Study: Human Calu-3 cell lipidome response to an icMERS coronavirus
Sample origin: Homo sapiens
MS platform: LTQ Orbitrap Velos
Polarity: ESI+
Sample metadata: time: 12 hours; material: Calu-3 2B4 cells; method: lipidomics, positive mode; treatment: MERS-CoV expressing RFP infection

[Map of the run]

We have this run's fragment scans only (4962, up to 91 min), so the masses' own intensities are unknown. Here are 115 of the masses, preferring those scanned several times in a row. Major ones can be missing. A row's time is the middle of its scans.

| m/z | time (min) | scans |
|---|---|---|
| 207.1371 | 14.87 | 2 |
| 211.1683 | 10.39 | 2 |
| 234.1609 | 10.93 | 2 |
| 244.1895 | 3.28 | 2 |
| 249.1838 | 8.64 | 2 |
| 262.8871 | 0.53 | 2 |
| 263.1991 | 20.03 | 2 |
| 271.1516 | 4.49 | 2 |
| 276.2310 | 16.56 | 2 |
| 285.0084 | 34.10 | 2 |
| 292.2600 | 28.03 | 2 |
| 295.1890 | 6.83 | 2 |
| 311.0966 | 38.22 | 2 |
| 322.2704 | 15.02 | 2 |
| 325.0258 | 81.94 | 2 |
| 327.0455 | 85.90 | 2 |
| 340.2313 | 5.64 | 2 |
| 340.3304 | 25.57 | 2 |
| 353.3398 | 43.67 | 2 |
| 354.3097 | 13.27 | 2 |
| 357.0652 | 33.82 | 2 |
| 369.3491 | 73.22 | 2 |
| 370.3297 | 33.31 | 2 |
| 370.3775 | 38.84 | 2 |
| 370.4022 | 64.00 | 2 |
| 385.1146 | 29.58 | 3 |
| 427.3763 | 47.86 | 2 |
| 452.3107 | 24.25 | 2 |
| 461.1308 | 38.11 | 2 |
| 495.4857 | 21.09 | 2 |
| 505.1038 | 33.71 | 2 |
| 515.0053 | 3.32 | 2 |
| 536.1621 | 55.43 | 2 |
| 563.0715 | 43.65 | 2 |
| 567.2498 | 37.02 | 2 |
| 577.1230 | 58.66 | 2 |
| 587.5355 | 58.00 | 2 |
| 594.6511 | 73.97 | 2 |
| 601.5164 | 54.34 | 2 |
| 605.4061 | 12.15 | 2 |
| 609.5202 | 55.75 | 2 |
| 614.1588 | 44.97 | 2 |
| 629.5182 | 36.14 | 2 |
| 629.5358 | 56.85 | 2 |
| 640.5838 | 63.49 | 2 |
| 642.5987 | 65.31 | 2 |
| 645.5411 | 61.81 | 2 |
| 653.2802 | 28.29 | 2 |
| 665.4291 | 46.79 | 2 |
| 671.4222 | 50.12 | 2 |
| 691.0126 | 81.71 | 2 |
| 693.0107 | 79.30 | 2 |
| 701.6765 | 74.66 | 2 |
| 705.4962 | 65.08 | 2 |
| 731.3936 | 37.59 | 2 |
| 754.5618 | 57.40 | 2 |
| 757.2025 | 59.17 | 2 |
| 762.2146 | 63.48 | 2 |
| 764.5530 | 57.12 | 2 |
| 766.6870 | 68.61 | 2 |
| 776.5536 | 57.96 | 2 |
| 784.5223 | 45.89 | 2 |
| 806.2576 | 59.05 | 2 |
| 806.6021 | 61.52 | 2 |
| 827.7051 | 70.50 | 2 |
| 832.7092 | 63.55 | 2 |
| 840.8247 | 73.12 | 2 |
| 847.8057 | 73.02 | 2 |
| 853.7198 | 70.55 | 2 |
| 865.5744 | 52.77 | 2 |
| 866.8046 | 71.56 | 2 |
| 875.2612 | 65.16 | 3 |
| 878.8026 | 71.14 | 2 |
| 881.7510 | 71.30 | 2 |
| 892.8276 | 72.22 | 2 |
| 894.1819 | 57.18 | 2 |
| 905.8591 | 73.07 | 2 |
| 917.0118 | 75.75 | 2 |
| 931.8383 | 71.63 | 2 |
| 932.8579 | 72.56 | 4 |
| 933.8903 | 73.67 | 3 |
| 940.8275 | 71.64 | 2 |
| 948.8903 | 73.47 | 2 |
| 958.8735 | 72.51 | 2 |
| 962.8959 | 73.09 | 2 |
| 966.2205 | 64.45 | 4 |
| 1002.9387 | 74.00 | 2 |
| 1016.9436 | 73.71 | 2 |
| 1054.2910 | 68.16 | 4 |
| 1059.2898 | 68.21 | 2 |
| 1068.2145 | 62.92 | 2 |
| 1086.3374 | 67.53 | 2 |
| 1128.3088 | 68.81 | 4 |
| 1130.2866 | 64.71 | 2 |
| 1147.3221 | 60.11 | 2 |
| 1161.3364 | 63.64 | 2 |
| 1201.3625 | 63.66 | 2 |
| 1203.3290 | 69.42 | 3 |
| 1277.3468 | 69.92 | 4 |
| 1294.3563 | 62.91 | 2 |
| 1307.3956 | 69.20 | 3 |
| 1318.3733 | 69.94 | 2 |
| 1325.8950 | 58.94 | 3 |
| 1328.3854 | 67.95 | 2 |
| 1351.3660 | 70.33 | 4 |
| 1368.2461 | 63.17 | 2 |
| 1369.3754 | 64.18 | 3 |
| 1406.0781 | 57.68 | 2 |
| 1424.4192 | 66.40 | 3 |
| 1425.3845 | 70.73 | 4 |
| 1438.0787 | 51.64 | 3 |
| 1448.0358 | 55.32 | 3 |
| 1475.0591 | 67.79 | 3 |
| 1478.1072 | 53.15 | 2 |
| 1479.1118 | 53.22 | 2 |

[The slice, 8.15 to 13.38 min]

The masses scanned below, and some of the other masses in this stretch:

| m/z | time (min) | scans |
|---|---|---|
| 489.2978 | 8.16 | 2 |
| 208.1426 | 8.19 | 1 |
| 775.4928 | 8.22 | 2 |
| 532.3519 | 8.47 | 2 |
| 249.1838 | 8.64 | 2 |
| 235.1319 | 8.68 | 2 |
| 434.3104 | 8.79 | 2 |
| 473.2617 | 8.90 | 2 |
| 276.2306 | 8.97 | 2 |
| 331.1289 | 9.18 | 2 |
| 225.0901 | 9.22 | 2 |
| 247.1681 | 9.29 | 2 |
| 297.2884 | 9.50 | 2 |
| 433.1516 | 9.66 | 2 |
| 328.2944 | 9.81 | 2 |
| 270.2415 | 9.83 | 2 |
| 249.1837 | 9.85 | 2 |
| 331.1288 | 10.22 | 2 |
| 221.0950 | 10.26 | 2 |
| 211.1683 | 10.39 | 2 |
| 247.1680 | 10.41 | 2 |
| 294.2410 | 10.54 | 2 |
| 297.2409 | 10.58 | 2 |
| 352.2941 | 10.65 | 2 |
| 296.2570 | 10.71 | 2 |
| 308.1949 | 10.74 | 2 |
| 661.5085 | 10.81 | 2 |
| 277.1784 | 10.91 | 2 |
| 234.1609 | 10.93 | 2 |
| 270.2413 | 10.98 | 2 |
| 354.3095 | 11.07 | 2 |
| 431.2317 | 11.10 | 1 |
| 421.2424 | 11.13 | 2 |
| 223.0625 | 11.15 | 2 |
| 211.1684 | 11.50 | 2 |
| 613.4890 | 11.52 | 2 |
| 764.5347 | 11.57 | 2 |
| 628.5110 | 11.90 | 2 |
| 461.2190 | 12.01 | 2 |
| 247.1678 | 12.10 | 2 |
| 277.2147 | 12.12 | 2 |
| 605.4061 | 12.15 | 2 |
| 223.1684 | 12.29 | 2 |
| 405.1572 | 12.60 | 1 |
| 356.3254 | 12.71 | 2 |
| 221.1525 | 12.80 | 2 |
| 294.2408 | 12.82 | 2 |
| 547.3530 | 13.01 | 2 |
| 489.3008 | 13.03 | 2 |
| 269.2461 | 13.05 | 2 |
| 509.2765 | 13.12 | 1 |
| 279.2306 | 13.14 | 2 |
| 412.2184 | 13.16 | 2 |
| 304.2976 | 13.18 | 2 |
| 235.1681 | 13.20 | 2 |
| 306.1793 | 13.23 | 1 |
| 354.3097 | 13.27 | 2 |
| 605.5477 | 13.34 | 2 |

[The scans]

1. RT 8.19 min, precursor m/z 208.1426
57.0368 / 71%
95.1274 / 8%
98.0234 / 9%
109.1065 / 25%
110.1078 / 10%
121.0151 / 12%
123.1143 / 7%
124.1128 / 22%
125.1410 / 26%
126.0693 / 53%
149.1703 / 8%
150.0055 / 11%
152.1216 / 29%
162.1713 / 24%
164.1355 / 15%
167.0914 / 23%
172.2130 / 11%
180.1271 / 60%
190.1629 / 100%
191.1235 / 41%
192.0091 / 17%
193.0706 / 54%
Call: Tentative composition C11H18N3O+. This scan alone may not settle the call. Some main peaks are unassigned, so the spectrum may be mixed.

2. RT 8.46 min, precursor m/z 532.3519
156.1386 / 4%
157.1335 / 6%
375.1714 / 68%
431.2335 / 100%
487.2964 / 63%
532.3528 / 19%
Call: Losses from the precursor: C2H7N to 487.2964. By mass alone: 157.1335 C8H17N2O+.

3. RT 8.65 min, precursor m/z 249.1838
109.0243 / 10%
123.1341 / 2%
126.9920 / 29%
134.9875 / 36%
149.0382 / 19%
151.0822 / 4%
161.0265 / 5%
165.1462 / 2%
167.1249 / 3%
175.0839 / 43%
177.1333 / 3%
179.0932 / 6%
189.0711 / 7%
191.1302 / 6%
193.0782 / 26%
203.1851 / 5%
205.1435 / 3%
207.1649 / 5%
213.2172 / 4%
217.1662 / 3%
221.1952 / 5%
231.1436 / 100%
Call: Composition C16H25O2+; not identified further. This scan alone may not settle the call. Some main peaks are unassigned, so the spectrum may be mixed.

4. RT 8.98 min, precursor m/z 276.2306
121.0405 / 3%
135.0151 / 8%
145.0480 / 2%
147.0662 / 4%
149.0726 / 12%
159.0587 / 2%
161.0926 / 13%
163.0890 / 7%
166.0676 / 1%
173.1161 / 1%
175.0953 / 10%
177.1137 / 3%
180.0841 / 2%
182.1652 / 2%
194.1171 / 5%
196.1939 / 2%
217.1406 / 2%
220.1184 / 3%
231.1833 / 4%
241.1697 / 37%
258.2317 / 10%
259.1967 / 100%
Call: Composition C18H30NO+; not identified further. This scan alone may not settle the call. Some main peaks are unassigned, so the spectrum may be mixed.

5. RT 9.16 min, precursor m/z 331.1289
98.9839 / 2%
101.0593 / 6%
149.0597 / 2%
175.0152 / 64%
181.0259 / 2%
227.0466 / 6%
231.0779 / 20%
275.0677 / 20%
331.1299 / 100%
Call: Tentative composition C15H24O6P+. Confidence 0.50.
Chance of each structure for C15H23O6P [M+H]+:
  CCCCOP(=O)(OCC1(CO)COC1)Oc1ccccc1 (in silico): 0.15
  not listed: 0.85
Peak formulas, by exact mass:
  331.1299 = precursor
  275.0677 = C11H16O6P+ (C4H8 lost)
  231.0779 = C10H16O4P+
  227.0466 = C10H12O4P+
  175.0152 = C6H8O4P+
  101.0593 = C5H9O2+

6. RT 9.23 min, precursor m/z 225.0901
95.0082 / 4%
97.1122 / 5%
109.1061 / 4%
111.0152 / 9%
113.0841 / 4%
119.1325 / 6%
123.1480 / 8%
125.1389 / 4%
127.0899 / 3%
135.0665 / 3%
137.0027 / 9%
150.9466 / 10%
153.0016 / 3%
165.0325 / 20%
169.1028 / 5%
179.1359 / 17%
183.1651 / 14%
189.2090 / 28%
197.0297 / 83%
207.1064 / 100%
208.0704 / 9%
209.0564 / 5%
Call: Composition C15H13O2+; not identified further. This scan alone may not settle the call. Some main peaks are unassigned, so the spectrum may be mixed.

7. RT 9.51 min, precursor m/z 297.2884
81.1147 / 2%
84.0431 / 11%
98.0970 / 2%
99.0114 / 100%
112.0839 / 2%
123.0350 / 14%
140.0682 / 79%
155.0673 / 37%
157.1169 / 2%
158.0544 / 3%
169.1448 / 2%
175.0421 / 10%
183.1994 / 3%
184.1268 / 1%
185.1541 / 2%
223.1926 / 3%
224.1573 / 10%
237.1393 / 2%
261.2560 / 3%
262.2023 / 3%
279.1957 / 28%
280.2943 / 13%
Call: Composition C18H37N2O+; not identified further. This scan alone may not settle the call. Some main peaks are unassigned, so the spectrum may be mixed.

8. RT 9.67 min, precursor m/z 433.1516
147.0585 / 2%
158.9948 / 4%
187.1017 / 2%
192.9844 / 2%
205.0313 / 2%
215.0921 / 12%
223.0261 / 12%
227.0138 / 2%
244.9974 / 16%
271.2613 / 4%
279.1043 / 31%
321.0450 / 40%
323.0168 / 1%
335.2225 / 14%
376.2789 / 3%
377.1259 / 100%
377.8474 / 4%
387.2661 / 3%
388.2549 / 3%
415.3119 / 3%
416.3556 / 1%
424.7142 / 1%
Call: Tentative formulas, best first: C20H25N4O5S+, score 0.43.

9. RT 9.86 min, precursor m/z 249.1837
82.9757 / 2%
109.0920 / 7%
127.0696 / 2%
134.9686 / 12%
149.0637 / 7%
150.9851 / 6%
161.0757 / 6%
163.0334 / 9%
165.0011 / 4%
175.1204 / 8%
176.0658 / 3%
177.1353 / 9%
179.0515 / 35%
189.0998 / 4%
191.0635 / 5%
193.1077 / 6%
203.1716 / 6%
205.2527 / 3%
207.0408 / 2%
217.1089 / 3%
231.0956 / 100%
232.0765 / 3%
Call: Composition C16H25O2+; not identified further. This scan alone may not settle the call. Some main peaks are unassigned, so the spectrum may be mixed.

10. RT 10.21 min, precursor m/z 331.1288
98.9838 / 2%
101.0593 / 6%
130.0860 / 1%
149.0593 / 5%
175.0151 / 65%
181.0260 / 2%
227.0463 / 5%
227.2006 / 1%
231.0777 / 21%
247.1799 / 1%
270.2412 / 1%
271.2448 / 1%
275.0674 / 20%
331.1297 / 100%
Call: Tentative composition C15H24O6P+. Confidence 0.50.
Chance of each structure for C15H23O6P [M+H]+:
  CCCCOP(=O)(OCC1(CO)COC1)Oc1ccccc1 (in silico): 0.15
  not listed: 0.85
Peak formulas, by exact mass:
  331.1297 = precursor
  275.0674 = C11H16O6P+ (C4H8 lost)
  231.0777 = C10H16O4P+
  227.0463 = C10H12O4P+
  175.0151 = C6H8O4P+
  149.0593 = C9H9O2+
  101.0593 = C5H9O2+

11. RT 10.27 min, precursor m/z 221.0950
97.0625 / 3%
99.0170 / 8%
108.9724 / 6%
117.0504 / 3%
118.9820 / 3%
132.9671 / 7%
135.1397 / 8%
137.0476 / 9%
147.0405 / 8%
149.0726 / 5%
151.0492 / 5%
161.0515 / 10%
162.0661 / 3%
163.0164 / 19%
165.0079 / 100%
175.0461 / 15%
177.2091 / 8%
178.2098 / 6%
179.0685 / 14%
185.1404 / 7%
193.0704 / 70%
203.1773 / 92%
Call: Composition C16H13O+; not identified further. This scan alone may not settle the call. Some main peaks are unassigned, so the spectrum may be mixed.

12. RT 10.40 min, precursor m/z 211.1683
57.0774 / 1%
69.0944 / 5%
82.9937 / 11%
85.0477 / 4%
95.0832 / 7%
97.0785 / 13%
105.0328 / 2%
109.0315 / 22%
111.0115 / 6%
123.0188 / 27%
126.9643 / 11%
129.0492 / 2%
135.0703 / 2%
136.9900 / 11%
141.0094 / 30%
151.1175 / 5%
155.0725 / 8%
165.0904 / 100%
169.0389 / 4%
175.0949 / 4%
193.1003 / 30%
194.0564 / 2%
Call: Composition C13H23O2+; not identified further. This scan alone may not settle the call. Some main peaks are unassigned, so the spectrum may be mixed.

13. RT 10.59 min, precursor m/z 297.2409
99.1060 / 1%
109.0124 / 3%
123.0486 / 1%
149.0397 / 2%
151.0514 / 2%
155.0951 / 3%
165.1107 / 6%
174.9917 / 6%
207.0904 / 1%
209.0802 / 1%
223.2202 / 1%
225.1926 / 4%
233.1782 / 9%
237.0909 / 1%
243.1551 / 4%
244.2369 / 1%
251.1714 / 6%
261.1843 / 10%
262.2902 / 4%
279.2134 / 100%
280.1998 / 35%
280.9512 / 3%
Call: Composition C18H33O3+; not identified further. This scan alone may not settle the call. Some main peaks are unassigned, so the spectrum may be mixed.

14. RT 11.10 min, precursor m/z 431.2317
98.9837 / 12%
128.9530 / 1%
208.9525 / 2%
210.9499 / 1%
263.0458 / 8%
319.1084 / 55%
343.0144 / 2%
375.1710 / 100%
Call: Tentative formulas, best first: C25H36O4P+, score 0.22. Losses from the precursor: C4H8 to 375.1710.

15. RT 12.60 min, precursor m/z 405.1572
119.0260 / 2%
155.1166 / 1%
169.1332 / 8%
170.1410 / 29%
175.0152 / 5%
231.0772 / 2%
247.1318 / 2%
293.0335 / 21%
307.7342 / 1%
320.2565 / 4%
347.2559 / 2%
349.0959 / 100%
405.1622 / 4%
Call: Losses from the precursor: C4H8 to 349.0959. By mass alone: 169.1332 C9H17N2O+.

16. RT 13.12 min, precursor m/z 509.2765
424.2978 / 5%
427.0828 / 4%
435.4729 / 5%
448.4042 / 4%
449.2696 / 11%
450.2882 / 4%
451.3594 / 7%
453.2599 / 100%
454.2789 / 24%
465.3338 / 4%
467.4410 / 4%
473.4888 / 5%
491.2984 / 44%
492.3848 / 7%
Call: Composition C29H43NaO4P+; not identified further. This ion alone may not settle the call.

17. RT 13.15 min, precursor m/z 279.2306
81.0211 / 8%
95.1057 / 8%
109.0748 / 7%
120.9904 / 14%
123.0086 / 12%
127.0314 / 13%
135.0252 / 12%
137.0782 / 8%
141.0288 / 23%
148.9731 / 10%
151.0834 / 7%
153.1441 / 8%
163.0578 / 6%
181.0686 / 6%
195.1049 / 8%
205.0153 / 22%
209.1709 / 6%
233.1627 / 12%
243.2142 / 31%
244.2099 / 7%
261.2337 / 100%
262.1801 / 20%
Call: Composition C18H31O2+; not identified further. This scan alone may not settle the call. Some main peaks are unassigned, so the spectrum may be mixed.

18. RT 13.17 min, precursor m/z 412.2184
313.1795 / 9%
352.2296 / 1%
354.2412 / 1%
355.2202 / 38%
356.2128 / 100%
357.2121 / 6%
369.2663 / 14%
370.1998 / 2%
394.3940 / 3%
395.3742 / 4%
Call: Composition C21H31N3NaO4+; not identified further. This ion alone may not settle the call.

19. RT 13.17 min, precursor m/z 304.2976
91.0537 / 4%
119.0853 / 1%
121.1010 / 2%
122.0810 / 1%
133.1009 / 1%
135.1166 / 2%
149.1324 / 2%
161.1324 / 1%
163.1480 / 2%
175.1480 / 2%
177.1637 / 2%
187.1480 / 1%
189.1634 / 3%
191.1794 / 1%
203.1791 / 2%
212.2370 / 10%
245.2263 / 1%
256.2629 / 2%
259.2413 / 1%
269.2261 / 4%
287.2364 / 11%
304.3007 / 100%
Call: Composition C21H38N+; not identified further. Confidence 0.96.
Peak formulas, by exact mass:
  304.3007 = precursor
  259.2413 = C19H31+ (C2H7N lost)
  245.2263 = C18H29+ (C3H9N lost)
  212.2370 = C14H30N+ (C7H8 lost)
  203.1791 = C15H23+
  191.1794 = C14H23+
  189.1634 = C14H21+
  177.1637 = C13H21+
  175.1480 = C13H19+
  163.1480 = C12H19+
  161.1324 = C12H17+
  149.1324 = C11H17+
  135.1166 = C10H15+
  133.1009 = C10H13+
  121.1010 = C9H13+
  119.0853 = C9H11+
  91.0537 = C7H7+

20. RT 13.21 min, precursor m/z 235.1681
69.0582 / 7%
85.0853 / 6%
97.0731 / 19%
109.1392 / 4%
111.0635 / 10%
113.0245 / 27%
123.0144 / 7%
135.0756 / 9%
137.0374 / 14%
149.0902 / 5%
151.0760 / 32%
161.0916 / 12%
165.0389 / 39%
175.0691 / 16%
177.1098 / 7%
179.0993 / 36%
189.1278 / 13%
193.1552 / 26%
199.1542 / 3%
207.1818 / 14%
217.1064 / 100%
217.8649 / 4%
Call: Tentative composition C15H23O2+. Some main peaks are unassigned, so the spectrum may be mixed.

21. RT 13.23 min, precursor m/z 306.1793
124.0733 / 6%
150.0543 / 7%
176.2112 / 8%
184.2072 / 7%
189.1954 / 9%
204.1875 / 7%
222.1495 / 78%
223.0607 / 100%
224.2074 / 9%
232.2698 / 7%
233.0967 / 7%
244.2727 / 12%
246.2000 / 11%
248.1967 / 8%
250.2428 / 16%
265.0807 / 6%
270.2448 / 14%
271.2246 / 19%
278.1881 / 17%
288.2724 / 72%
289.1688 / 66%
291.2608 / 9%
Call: Tentative composition C16H24N3O3+. This scan alone may not settle the call.

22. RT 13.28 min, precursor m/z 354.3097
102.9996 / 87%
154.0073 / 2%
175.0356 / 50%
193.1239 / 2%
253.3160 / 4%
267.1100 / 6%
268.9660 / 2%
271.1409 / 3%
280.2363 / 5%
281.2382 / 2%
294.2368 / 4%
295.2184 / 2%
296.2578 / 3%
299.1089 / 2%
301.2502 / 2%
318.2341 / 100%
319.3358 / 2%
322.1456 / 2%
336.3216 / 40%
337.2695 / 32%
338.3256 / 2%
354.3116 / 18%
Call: Reads as siloxane background ion. This scan alone may not settle the call. Confidence 0.93.

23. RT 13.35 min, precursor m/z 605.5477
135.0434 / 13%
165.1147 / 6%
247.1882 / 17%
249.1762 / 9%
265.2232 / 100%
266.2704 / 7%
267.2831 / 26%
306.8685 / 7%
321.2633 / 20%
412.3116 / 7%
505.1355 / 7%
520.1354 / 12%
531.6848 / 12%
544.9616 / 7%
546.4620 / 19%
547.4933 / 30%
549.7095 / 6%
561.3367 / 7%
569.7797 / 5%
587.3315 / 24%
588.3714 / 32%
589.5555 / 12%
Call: Tentative composition C39H73O4+.

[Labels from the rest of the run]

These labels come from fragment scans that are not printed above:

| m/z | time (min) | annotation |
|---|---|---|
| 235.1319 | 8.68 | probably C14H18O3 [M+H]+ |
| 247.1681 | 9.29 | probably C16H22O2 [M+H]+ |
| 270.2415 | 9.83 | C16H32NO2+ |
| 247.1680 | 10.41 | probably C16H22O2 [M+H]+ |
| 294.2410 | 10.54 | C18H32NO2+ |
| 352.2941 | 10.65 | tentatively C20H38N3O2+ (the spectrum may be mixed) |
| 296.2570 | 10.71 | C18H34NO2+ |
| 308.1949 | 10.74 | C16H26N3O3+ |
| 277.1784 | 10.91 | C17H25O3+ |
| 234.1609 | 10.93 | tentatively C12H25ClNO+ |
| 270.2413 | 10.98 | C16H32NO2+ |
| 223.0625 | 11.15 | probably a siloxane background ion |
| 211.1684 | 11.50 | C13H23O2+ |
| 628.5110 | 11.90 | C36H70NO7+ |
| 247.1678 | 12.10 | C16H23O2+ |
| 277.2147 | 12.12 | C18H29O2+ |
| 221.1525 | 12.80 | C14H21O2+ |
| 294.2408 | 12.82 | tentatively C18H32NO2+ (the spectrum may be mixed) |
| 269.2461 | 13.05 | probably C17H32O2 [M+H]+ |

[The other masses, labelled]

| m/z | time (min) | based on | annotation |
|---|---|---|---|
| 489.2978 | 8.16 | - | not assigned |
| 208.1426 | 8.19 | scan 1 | tentatively C11H18N3O+ (the spectrum may be mixed) |
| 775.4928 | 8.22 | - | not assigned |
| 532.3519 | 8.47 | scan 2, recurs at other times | not assigned (perhaps background, or a peak's tail) |
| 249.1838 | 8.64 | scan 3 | probably C16H25O2+ (the spectrum may be mixed) |
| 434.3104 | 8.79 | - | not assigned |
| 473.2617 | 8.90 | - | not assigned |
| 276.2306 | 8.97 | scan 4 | probably C18H30NO+ (the spectrum may be mixed) |
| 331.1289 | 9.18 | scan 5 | tentatively C15H24O6P+ |
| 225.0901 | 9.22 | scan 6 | probably C15H13O2+ (the spectrum may be mixed) |
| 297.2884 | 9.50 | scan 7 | probably C18H37N2O+ (the spectrum may be mixed) |
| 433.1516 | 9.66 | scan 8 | not assigned |
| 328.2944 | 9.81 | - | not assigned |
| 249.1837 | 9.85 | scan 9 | probably C16H25O2+ (the spectrum may be mixed) |
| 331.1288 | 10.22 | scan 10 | tentatively C15H24O6P+ |
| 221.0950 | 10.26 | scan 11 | probably C16H13O+ (the spectrum may be mixed) |
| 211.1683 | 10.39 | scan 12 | probably C13H23O2+ (the spectrum may be mixed) |
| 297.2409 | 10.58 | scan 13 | probably C18H33O3+ (the spectrum may be mixed) |
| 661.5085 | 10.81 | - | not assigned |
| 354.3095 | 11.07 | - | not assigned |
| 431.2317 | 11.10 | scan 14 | not assigned |
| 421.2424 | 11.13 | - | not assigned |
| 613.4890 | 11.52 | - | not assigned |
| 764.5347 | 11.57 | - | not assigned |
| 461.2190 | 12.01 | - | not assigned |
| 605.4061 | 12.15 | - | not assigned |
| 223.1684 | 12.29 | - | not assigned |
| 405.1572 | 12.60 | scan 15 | not assigned |
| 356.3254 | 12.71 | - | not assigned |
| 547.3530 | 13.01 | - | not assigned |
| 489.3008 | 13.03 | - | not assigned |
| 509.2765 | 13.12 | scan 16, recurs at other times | probably C29H43NaO4P+ (perhaps background, or a peak's tail) |
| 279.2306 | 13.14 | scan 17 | probably C18H31O2+ (the spectrum may be mixed) |
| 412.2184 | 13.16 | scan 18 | probably C21H31N3NaO4+ |
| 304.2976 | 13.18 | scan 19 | C21H38N+ |
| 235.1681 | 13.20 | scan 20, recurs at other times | tentatively C15H23O2+ (the spectrum may be mixed) (perhaps background, or a peak's tail) |
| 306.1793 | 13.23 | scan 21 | tentatively C16H24N3O3+ |
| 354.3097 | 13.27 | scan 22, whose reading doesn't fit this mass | not assigned |
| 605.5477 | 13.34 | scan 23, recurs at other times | tentatively C39H73O4+ (perhaps background, or a peak's tail) |